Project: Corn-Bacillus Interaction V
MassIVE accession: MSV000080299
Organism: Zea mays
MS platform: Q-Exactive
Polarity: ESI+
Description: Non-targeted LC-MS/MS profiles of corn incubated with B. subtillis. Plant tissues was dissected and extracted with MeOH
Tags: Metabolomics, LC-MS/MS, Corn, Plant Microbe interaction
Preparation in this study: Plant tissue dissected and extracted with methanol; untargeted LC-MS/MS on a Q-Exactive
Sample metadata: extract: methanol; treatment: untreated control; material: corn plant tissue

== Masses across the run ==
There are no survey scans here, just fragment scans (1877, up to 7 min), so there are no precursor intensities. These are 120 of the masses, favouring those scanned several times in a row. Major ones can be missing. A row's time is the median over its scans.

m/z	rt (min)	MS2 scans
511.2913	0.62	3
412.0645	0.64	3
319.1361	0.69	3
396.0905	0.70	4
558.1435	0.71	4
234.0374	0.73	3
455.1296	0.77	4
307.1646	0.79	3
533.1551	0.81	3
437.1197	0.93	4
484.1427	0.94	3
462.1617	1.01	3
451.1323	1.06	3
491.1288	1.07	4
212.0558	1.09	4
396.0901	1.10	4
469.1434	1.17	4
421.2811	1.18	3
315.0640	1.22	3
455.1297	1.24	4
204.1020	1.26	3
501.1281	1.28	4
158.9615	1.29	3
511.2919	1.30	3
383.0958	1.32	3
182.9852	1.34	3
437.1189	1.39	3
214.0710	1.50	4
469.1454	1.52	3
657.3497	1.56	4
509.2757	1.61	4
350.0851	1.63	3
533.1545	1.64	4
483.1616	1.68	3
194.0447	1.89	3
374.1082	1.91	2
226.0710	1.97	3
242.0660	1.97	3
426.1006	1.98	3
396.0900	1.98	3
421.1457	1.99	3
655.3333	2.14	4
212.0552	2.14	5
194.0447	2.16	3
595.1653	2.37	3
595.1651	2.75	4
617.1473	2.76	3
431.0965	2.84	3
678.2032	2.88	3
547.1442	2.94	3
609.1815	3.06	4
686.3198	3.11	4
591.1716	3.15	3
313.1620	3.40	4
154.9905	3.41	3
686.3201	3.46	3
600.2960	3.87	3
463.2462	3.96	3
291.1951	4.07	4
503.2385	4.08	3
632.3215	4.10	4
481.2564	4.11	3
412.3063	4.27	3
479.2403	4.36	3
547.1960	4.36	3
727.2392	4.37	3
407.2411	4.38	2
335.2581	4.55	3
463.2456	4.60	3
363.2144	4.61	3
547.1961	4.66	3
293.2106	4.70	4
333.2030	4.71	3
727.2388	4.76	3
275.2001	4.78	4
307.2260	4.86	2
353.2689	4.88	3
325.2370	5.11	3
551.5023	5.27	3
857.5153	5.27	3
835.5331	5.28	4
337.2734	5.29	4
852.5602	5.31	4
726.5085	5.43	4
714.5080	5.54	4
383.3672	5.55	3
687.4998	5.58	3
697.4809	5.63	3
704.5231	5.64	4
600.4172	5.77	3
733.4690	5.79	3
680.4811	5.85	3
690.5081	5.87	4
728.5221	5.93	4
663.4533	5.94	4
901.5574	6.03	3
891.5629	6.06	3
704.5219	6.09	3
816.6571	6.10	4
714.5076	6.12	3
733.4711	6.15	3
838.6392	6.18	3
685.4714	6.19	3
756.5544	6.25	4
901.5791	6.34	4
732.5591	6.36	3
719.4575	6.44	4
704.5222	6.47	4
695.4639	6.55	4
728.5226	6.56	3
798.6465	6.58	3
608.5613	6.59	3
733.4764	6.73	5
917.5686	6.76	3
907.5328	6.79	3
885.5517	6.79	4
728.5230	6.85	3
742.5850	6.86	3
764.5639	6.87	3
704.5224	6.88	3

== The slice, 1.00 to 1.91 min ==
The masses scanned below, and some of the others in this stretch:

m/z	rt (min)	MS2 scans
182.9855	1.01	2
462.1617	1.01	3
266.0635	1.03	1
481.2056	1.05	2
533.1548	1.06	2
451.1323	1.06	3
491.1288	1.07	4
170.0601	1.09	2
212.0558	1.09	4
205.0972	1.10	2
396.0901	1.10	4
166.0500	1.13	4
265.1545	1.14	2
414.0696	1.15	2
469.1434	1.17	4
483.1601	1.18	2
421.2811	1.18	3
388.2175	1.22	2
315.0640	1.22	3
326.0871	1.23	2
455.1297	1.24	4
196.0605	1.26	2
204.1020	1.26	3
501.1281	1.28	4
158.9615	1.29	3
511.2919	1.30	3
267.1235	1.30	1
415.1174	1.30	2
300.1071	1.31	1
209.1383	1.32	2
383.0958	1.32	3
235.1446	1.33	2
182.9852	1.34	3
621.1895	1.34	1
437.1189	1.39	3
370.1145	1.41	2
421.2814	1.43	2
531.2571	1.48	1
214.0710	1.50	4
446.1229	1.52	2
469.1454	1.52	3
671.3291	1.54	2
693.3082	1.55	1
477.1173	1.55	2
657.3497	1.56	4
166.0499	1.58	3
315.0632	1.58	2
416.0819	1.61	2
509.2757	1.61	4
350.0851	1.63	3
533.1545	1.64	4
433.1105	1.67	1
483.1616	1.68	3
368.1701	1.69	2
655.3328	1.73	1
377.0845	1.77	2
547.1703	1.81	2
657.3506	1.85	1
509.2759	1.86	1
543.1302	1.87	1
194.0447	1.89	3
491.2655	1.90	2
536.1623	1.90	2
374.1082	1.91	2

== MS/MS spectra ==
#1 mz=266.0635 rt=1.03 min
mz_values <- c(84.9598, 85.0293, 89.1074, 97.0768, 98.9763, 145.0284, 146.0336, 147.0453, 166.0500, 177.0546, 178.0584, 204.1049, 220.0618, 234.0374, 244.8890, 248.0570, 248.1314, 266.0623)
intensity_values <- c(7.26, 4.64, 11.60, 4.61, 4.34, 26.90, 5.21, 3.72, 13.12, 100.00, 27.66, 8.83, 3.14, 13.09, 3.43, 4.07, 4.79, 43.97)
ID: Best ion formula, uncertain: C10H13NNaO6+. Another ion of the same compound would help confirm this.
Peaks: m/z 266.0623 C10H13NNaO6+ (precursor) | m/z 234.0374 C9H9NNaO5+ (CH4O lost) | m/z 177.0546 C10H9O3+ | m/z 166.0500 C8H8NO3+ (C2H5NaO3 lost) | m/z 145.0284 C9H5O2+ | m/z 85.0293 C4H5O2+ (C6H8NNaO4 lost)

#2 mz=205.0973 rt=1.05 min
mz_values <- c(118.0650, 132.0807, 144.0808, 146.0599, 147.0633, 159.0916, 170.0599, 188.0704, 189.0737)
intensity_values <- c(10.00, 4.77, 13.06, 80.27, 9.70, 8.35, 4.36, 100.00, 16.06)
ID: Putatively Tryptophan (C11H12N2O2, [M+H]+): NC(Cc1c[nH]c2ccccc12)C(=O)O Ambiguous: O=C(O)CNCc1c[nH]c2ccccc12 fits too.
Peaks: m/z 188.0704 C11H10NO2+ (NH3 lost) | m/z 170.0599 C11H8NO+ (H2O + NH3 lost) | m/z 159.0916 C10H11N2+ (CH2O2 lost) | m/z 146.0599 C9H8NO+ (C2H5NO lost) | m/z 144.0808 C10H10N+ (CH3NO2 lost) | m/z 132.0807 C9H10N+ (C2H3NO2 lost) | m/z 118.0650 C8H8N+ (C3H5NO2 lost)

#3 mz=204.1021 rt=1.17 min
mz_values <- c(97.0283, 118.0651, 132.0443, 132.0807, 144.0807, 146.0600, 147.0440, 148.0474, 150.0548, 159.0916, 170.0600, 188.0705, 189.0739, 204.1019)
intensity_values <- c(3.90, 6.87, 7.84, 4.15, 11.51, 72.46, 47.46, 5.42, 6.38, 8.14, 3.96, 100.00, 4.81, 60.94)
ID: Ion formula C12H14NO2+; adduct and structure open.
Structure candidates for C12H13NO2 [M+H]+, most likely first: 0.45 N-cyclopropyl-3-(4-hydroxyphenyl)prop-2-enamide, O=C(C=Cc1ccc(O)cc1)NC1CC1 | 0.05 4-(5-hydroxy-1H-indol-3-yl)butan-2-one, CC(=O)CCc1c[nH]c2ccc(O)cc12 | 0.05 3-(4-hydroxyphenyl)-N-prop-2-enylprop-2-enamide, C=CCNC(=O)C=Cc1ccc(O)cc1 | 0.45 none of these
Peaks: m/z 204.1019 C12H14NO2+ (precursor) | m/z 188.0705 C11H10NO2+ (CH4 lost) | m/z 150.0548 C8H8NO2+ (C4H6 lost) | m/z 147.0440 C9H7O2+ (C3H7N lost) | m/z 146.0600 C9H8NO+ (C3H6O lost) | m/z 144.0807 C10H10N+ (C2H4O2 lost) | m/z 132.0807 C9H10N+ (C3H4O2 lost) | m/z 132.0443 C8H6NO+ (C4H8O lost) | m/z 118.0651 C8H8N+ (C4H6O2 lost)

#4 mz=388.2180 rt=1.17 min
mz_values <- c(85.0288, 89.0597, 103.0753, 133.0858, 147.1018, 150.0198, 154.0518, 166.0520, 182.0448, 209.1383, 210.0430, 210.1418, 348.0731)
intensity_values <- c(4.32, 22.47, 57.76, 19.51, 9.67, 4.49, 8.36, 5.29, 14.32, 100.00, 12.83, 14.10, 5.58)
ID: Likely formula C15H30O10 ([M+NH4]+, ion C15H34NO10+).
Structure candidates for C15H30O10 [M+NH4]+, most likely first: 0.22 COCCOCCOCCOCCOC1OC(CO)C(O)C(O)C1O (in silico) | 0.78 none of these
Peaks: m/z 209.1383 C9H21O5+ (C6H13NO5 lost) | m/z 182.0448 C8H8NO4+ | m/z 147.1018 C7H15O3+ | m/z 133.0858 C6H13O3+ | m/z 103.0753 C5H11O2+ | m/z 89.0597 C4H9O2+ | m/z 85.0288 C4H5O2+

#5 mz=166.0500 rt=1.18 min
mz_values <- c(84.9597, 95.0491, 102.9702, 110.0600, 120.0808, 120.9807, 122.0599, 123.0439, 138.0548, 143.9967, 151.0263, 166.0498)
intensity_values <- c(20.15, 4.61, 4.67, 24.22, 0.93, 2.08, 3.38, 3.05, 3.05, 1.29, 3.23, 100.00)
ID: Ion formula C8H8NO3+; adduct and structure open. May be an in-source fragment.
Peaks: m/z 166.0498 C8H8NO3+ (precursor) | m/z 151.0263 C7H5NO3+• | m/z 138.0548 C7H8NO2+ (CO lost) | m/z 123.0439 C7H7O2+ (HNCO lost) | m/z 122.0599 C7H8NO+ (CO2 lost) | m/z 110.0600 C6H8NO+ (C2O2 lost) | m/z 95.0491 C6H7O+ (C2HNO2 lost)

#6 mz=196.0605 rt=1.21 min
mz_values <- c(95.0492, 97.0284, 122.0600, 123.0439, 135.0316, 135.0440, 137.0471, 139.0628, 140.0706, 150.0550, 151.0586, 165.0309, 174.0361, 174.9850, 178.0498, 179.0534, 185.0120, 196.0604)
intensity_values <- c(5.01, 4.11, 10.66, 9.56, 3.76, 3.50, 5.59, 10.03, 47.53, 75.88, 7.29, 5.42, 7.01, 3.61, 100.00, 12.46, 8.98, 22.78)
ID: Ion formula C9H10NO4+; adduct and structure open.
Peaks: m/z 196.0604 C9H10NO4+ (precursor) | m/z 178.0498 C9H8NO3+ (H2O lost) | m/z 150.0550 C8H8NO2+ (CH2O2 lost) | m/z 140.0706 C7H10NO2+ (C2O2 lost) | m/z 139.0628 C7H9NO2+• | m/z 123.0439 C7H7O2+ (C2H3NO2 lost) | m/z 122.0600 C7H8NO+ (C2H2O3 lost) | m/z 97.0284 C5H5O2+ (C4H5NO2 lost) | m/z 95.0492 C6H7O+ (C3H3NO3 lost)

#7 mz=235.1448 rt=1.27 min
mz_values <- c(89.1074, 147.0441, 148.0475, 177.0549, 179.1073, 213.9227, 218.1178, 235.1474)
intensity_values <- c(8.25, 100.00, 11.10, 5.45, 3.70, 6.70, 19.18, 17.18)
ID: Formula C13H18N2O2, ion [M+H]+. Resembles Coumaroyl putrescin (NCCCCNC(=O)C=Cc1ccc(O)cc1) but not peak for peak; possibly an isomer.
Peaks: m/z 218.1178 C13H16NO2+ (NH3 lost) | m/z 147.0441 C9H7O2+ (C4H12N2 lost) | m/z 89.1074 C4H13N2+ (C9H6O2 lost)

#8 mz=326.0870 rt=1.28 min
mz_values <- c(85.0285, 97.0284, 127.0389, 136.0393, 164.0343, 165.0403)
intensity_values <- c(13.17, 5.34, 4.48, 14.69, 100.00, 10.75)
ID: Likely formula C14H15NO8 ([M+H]+, ion C14H16NO8+).
Structure candidates, most likely first: 0.06 DIBOA + O-Hex, O=C1C(OC2OC(CO)C(O)C(O)C2O)Oc2ccccc2N1O as [M+H-H2O]+ | 0.04 O=C1Nc2c(OC3OC(CO)C(O)C(O)C3O)cccc2C1=O as [M+H]+ (in silico) | 0.03 O=C1Nc2ccc(OC3OC(CO)C(O)C(O)C3O)cc2C1=O as [M+H]+ (in silico) | 0.87 none of these
Peaks: m/z 164.0343 C8H6NO3+ (C6H10O5 lost) | m/z 136.0393 C7H6NO2+ (C7H10O6 lost) | m/z 127.0389 C6H7O3+ (C8H9NO5 lost) | m/z 97.0284 C5H5O2+ | m/z 85.0285 C4H5O2+

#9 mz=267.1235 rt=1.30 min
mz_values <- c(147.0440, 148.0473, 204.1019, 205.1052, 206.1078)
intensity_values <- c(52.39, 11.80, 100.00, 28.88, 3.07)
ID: Likely formula C14H20NO2S ([M]+, ion C14H20NO2S+). The selected precursor is its M+1 isotope peak.

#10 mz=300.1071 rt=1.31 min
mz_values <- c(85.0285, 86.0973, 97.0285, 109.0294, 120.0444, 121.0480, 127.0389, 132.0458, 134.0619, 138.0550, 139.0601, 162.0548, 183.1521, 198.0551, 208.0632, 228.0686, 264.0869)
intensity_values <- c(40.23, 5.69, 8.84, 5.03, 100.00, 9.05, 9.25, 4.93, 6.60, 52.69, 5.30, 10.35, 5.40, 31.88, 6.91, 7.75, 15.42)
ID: Likely formula C13H17NO7 ([M+H]+, ion C13H18NO7+).
Structure candidates for C13H17NO7 [M+H]+, most likely first: 0.36 O=C(O)c1ccccc1NC1OC(CO)C(O)C(O)C1O | 0.05 anthraniloyl-O-glucose, Nc1ccccc1C(=O)OC1OC(CO)C(O)C(O)C1O | 0.59 none of these
Peaks: m/z 264.0869 C13H14NO5+ (2 H2O lost) | m/z 198.0551 C12H8NO2+ | m/z 162.0548 C9H8NO2+ (C4H10O5 lost) | m/z 138.0550 C7H8NO2+ (C6H10O5 lost) | m/z 127.0389 C6H7O3+ (C7H11NO4 lost) | m/z 120.0444 C7H6NO+ (C6H12O6 lost) | m/z 109.0294 C6H5O2+ (C7H13NO5 lost) | m/z 97.0285 C5H5O2+ | m/z 86.0973 C5H12N+ | m/z 85.0285 C4H5O2+

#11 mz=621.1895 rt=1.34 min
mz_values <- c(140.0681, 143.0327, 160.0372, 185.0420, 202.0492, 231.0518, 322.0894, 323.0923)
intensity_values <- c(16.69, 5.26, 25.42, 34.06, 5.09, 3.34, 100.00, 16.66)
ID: Appears at about the same time as scan 10, and together they fit one molecule, C13H17NO7, as [M+H]+ there and [2M+Na]+ here. That would make the ion C26H34N2NaO14+.
Peaks: m/z 322.0894 C13H17NNaO7+ | m/z 202.0492 C11H8NO3+ | m/z 185.0420 C6H10NaO5+ | m/z 160.0372 C7H7NNaO2+ | m/z 140.0681 C5H11NNaO2+

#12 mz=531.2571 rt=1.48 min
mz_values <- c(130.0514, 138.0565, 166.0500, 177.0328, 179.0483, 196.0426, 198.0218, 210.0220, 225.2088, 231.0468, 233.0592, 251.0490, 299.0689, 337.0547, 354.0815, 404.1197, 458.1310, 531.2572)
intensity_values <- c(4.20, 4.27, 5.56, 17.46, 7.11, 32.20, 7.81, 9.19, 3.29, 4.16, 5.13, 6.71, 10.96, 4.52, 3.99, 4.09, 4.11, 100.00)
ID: Ion formula C28H36N4NaO5+; adduct and structure open. Another ion of the same compound would help confirm this.

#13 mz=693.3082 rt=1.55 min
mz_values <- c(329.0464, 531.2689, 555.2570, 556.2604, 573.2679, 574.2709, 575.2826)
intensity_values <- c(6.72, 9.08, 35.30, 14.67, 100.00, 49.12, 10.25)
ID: Tentative formulas, best first: C30H49N2O16+, score 0.15.

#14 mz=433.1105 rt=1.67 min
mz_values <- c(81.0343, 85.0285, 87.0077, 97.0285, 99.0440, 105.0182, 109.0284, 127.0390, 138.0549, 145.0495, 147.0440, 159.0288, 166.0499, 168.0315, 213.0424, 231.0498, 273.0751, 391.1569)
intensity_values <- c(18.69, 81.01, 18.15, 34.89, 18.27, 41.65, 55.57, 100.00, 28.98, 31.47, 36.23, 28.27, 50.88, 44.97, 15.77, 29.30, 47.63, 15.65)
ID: Small ions: 127.0390 C6H7O3+, 109.0284 C6H5O2+, 105.0182 C3H5O4+, 99.0440 C5H7O2+, 97.0285 C5H5O2+, 87.0077 C3H3O3+, 85.0285 C4H5O2+, 81.0343 C5H5O+. Tentative formulas, best first: C16H21N2O12+, score 0.19.

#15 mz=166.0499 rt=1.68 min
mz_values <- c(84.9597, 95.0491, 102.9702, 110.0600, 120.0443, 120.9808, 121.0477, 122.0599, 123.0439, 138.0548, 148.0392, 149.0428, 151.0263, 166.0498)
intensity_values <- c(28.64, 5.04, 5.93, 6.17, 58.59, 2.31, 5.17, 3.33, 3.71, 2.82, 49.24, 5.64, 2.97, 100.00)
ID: Best ion formula, uncertain: C8H8NO3+.
Structure candidates for C8H7NO3 [M+H]+, most likely first: 0.18 Coixol, COc1ccc2nc(O)oc2c1 | 0.82 none of these
Peaks: m/z 166.0498 C8H8NO3+ (precursor) | m/z 148.0392 C8H6NO2+ (H2O lost) | m/z 138.0548 C7H8NO2+ (CO lost) | m/z 123.0439 C7H7O2+ (HNCO lost) | m/z 122.0599 C7H8NO+ (CO2 lost) | m/z 120.0443 C7H6NO+ (CH2O2 lost) | m/z 110.0600 C6H8NO+ (C2O2 lost) | m/z 95.0491 C6H7O+ (C2HNO2 lost)

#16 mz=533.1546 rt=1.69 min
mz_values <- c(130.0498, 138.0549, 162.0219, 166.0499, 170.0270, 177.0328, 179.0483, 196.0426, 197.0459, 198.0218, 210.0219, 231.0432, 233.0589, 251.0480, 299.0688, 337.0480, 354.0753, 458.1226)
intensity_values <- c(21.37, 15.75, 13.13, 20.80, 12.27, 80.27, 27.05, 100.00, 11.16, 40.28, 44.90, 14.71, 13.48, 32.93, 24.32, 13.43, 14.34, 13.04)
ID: Likely formula C20H28N4O11S ([M+H]+, ion C20H29N4O11S+).
Peaks: m/z 458.1226 C18H24N3O9S+ (C2H5NO2 lost) | m/z 354.0753 C14H16N3O6S+ (C6H13NO5 lost) | m/z 337.0480 C14H13N2O6S+ (C6H16N2O5 lost) | m/z 299.0688 C12H15N2O5S+ | m/z 210.0219 C9H8NO3S+ | m/z 198.0218 C8H8NO3S+ | m/z 196.0426 C9H10NO2S+ | m/z 170.0270 C7H8NO2S+ | m/z 166.0499 C8H8NO3+ | m/z 162.0219 C5H8NO3S+ | m/z 138.0549 C7H8NO2+ | m/z 130.0498 C5H8NO3+

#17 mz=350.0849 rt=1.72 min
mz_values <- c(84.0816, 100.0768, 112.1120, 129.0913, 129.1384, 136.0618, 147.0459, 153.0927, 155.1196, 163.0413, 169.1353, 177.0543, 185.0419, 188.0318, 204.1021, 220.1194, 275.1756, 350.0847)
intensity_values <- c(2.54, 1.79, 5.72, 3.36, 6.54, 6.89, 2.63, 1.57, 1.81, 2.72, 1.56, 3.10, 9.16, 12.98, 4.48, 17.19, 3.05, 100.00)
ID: Likely formula C14H17NO8 ([M+Na]+, ion C14H17NNaO8+). This scan alone may not settle the call.
Peaks: m/z 350.0847 C14H17NNaO8+ (precursor) | m/z 204.1021 C12H14NO2+ (C2H3NaO6 lost) | m/z 188.0318 C8H7NNaO3+ (C6H10O5 lost) | m/z 185.0419 C6H10NaO5+ (C8H7NO3 lost) | m/z 177.0543 C10H9O3+ (C4H8NNaO5 lost) | m/z 129.0913 C7H13O2+ | m/z 112.1120 C7H14N+ | m/z 84.0816 C5H10N+

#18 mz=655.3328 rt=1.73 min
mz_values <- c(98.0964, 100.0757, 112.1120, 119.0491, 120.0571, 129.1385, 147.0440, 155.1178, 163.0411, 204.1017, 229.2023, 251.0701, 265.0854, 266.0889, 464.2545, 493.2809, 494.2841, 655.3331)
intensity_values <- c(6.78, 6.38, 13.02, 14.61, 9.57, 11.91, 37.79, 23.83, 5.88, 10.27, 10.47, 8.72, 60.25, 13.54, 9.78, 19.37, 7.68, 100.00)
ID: Likely formula C34H46N4O9 ([M+H]+, ion C34H47N4O9+).
Peaks: m/z 655.3331 C34H47N4O9+ (precursor) | m/z 493.2809 C28H37N4O4+ (C6H10O5 lost) | m/z 464.2545 C27H34N3O4+ (C7H13NO5 lost) | m/z 265.0854 C17H13O3+ | m/z 251.0701 C16H11O3+ | m/z 229.2023 C11H25N4O+ | m/z 204.1017 C12H14NO2+ | m/z 155.1178 C8H15N2O+ | m/z 147.0440 C9H7O2+ | m/z 129.1385 C7H17N2+ | m/z 120.0571 C8H8O+• | m/z 119.0491 C8H7O+ | m/z 112.1120 C7H14N+ | m/z 100.0757 C5H10NO+ | m/z 98.0964 C6H12N+

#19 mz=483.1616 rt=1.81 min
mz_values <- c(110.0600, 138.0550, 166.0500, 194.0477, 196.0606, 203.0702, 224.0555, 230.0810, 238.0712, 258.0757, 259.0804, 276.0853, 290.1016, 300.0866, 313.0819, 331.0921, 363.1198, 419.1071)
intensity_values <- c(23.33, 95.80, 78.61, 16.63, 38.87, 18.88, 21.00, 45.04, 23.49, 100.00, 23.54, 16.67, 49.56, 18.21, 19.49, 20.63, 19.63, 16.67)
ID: Best ion formula, uncertain: C21H27N2O11+.
Peaks: m/z 419.1071 C19H19N2O9+ | m/z 363.1198 C17H19N2O7+ (C4H8O4 lost) | m/z 331.0921 C16H15N2O6+ (C5H12O5 lost) | m/z 300.0866 C16H14NO5+ (C5H13NO6 lost) | m/z 290.1016 C15H16NO5+ (C6H11NO6 lost) | m/z 276.0853 C14H14NO5+ | m/z 258.0757 C14H12NO4+ | m/z 238.0712 C11H12NO5+ | m/z 230.0810 C13H12NO3+ | m/z 224.0555 C10H10NO5+ | m/z 203.0702 C12H11O3+ | m/z 196.0606 C9H10NO4+ | m/z 166.0500 C8H8NO3+ | m/z 138.0550 C7H8NO2+ | m/z 110.0600 C6H8NO+

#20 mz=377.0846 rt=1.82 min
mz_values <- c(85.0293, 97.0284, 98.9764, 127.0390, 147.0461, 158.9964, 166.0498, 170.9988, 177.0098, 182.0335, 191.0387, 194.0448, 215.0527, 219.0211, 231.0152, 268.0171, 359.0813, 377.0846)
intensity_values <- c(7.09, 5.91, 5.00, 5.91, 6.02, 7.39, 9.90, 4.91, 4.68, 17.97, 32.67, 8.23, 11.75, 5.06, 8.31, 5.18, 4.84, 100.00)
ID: Ion formula C16H18NaO9+; adduct and structure open. This scan alone may not settle the call.

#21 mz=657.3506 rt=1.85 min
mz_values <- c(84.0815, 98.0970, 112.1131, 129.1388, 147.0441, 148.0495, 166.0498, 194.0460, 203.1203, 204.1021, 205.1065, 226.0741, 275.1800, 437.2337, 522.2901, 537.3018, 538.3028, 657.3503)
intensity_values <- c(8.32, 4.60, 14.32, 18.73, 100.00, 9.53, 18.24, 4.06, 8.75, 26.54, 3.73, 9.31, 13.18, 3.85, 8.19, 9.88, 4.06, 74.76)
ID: Best ion formula, uncertain: C34H49N4O9+.
Structure candidates for C34H48N4O9 [M+H]+, most likely first: 0.11 O=C1CC(c2ccc(O)cc2)NCCCNCCCCN(C(=O)C=Cc2ccc(OC3OC(CO)C(O)C(O)C3O)cc2)CCCN1 (in silico) | 0.03 O=C1CC(c2ccc(OC3OC(CO)C(O)C(O)C3O)cc2)NCCCNCCCCN(C(=O)C=Cc2ccc(O)cc2)CCCN1 (in silico) | 0.86 none of these
Peaks: m/z 657.3503 C34H49N4O9+ (precursor) | m/z 275.1800 C21H23+ | m/z 204.1021 C12H14NO2+ | m/z 166.0498 C8H8NO3+ | m/z 147.0441 C9H7O2+ | m/z 129.1388 C7H17N2+ | m/z 98.0970 C6H12N+ | m/z 84.0815 C5H10N+

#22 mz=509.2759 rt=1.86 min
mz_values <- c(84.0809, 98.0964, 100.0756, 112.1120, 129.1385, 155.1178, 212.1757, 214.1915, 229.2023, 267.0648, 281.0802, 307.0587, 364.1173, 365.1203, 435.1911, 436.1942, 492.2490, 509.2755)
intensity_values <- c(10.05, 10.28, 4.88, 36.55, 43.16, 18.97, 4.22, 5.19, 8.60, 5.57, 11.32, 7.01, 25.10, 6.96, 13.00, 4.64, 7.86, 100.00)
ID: Likely formula C28H36N4O5 ([M+H]+, ion C28H37N4O5+).
Peaks: m/z 509.2755 C28H37N4O5+ (precursor) | m/z 492.2490 C28H34N3O5+ (NH3 lost) | m/z 435.1911 C25H27N2O5+ (C3H10N2 lost) | m/z 364.1173 C21H18NO5+ (C7H19N3 lost) | m/z 281.0802 C17H13O4+ | m/z 267.0648 C16H11O4+ | m/z 229.2023 C11H25N4O+ | m/z 214.1915 C11H24N3O+ | m/z 212.1757 C11H22N3O+ | m/z 155.1178 C8H15N2O+ | m/z 129.1385 C7H17N2+ | m/z 112.1120 C7H14N+ | m/z 100.0756 C5H10NO+ | m/z 98.0964 C6H12N+ | m/z 84.0809 C5H10N+

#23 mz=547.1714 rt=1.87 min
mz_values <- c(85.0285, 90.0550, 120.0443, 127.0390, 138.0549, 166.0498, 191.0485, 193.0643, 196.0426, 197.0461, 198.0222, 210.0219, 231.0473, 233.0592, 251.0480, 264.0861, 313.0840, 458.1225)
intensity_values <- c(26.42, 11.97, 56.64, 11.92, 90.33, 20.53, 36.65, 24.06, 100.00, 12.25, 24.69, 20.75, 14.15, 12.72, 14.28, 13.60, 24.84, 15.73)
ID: Best ion formula, uncertain: C21H31N4O11S+.
Peaks: m/z 458.1225 C18H24N3O9S+ (C3H7NO2 lost) | m/z 313.0840 C13H17N2O5S+ | m/z 264.0861 C13H14NO5+ | m/z 231.0473 C13H11O2S+ | m/z 210.0219 C9H8NO3S+ | m/z 198.0222 C8H8NO3S+ | m/z 196.0426 C9H10NO2S+ | m/z 166.0498 C8H8NO3+ | m/z 138.0549 C7H8NO2+ | m/z 127.0390 C6H7O3+ | m/z 120.0443 C7H6NO+ | m/z 90.0550 C3H8NO2+ | m/z 85.0285 C4H5O2+

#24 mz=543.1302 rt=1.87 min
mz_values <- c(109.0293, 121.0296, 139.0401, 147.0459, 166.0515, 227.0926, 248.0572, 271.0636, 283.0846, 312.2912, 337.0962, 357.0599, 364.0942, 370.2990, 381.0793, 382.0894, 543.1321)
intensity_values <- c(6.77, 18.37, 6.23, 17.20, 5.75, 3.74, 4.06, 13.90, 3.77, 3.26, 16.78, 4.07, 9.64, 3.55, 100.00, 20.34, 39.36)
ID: Losses from the precursor: C6H10O5 to 381.0793. Small ions: 109.0293 C6H5O2+.

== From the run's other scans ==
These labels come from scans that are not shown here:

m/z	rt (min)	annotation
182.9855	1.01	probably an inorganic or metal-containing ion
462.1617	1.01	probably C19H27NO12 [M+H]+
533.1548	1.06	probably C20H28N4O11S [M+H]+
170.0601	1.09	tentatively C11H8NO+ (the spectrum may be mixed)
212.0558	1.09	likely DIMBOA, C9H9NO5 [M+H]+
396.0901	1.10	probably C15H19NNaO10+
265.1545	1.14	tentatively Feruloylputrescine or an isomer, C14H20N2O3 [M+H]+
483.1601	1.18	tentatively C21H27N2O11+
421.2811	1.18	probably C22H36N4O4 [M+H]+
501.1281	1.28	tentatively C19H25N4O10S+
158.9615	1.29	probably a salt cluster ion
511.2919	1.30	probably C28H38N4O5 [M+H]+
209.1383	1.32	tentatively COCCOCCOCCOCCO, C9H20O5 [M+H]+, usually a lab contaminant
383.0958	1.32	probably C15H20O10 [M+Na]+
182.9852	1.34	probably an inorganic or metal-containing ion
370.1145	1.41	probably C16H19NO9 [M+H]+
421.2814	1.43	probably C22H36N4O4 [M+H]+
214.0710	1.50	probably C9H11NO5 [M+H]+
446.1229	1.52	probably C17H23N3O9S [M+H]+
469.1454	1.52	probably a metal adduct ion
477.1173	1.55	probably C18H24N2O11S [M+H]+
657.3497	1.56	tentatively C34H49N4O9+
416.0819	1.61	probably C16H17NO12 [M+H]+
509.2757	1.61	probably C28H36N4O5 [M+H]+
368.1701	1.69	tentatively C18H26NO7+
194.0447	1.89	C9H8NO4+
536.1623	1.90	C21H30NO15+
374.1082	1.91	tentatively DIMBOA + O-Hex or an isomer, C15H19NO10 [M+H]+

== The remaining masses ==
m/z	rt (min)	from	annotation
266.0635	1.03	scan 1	tentatively C10H13NNaO6+
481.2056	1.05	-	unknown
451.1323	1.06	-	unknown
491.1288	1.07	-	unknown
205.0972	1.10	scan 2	putatively Tryptophan or an isomer, C11H12N2O2 [M+H]+
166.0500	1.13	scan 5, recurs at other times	probably C8H8NO3+ (perhaps background, or a peak's tail)
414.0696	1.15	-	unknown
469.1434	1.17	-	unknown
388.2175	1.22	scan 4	probably C15H30O10 [M+NH4]+
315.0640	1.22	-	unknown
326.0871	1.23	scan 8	probably C14H15NO8 [M+H]+
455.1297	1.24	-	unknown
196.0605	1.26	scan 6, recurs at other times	C9H10NO4+ (perhaps background, or a peak's tail)
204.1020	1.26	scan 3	C12H14NO2+
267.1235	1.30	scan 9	perhaps an isotope peak of C14H20NO2S+
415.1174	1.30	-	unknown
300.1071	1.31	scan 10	probably C13H17NO7 [M+H]+
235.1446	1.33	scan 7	tentatively Coumaroyl putrescin or an isomer, C13H18N2O2 [M+H]+
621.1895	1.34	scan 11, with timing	probably [2M+Na]+ of the molecule that gives 300.1071 (C13H17NO7)
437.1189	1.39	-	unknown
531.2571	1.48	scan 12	probably C28H36N4NaO5+
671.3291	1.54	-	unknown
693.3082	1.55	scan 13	unknown
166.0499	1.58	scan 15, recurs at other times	tentatively C8H8NO3+ (perhaps background, or a peak's tail)
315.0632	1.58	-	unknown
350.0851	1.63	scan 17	probably C14H17NO8 [M+Na]+
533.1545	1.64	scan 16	probably C20H28N4O11S [M+H]+
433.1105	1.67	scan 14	unknown
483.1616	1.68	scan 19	tentatively C21H27N2O11+
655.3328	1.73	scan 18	probably C34H46N4O9 [M+H]+
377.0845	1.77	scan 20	probably C16H18NaO9+
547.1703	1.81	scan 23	tentatively C21H31N4O11S+
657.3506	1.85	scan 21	tentatively C34H49N4O9+
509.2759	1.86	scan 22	probably C28H36N4O5 [M+H]+
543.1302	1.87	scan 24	unknown
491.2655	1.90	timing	probably [M+H-H2O]+ of the molecule that gives 509.2759 (C28H36N4O5)

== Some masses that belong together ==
- At 1.31 min, 2 masses probably come from one molecule, C13H17NO7: 300.1071 [M+H]+ and 621.1895 [2M+Na]+.
- At 1.86 min, 2 masses probably come from one molecule, C28H36N4O5: 509.2759 [M+H]+ and 491.2655 [M+H-H2O]+.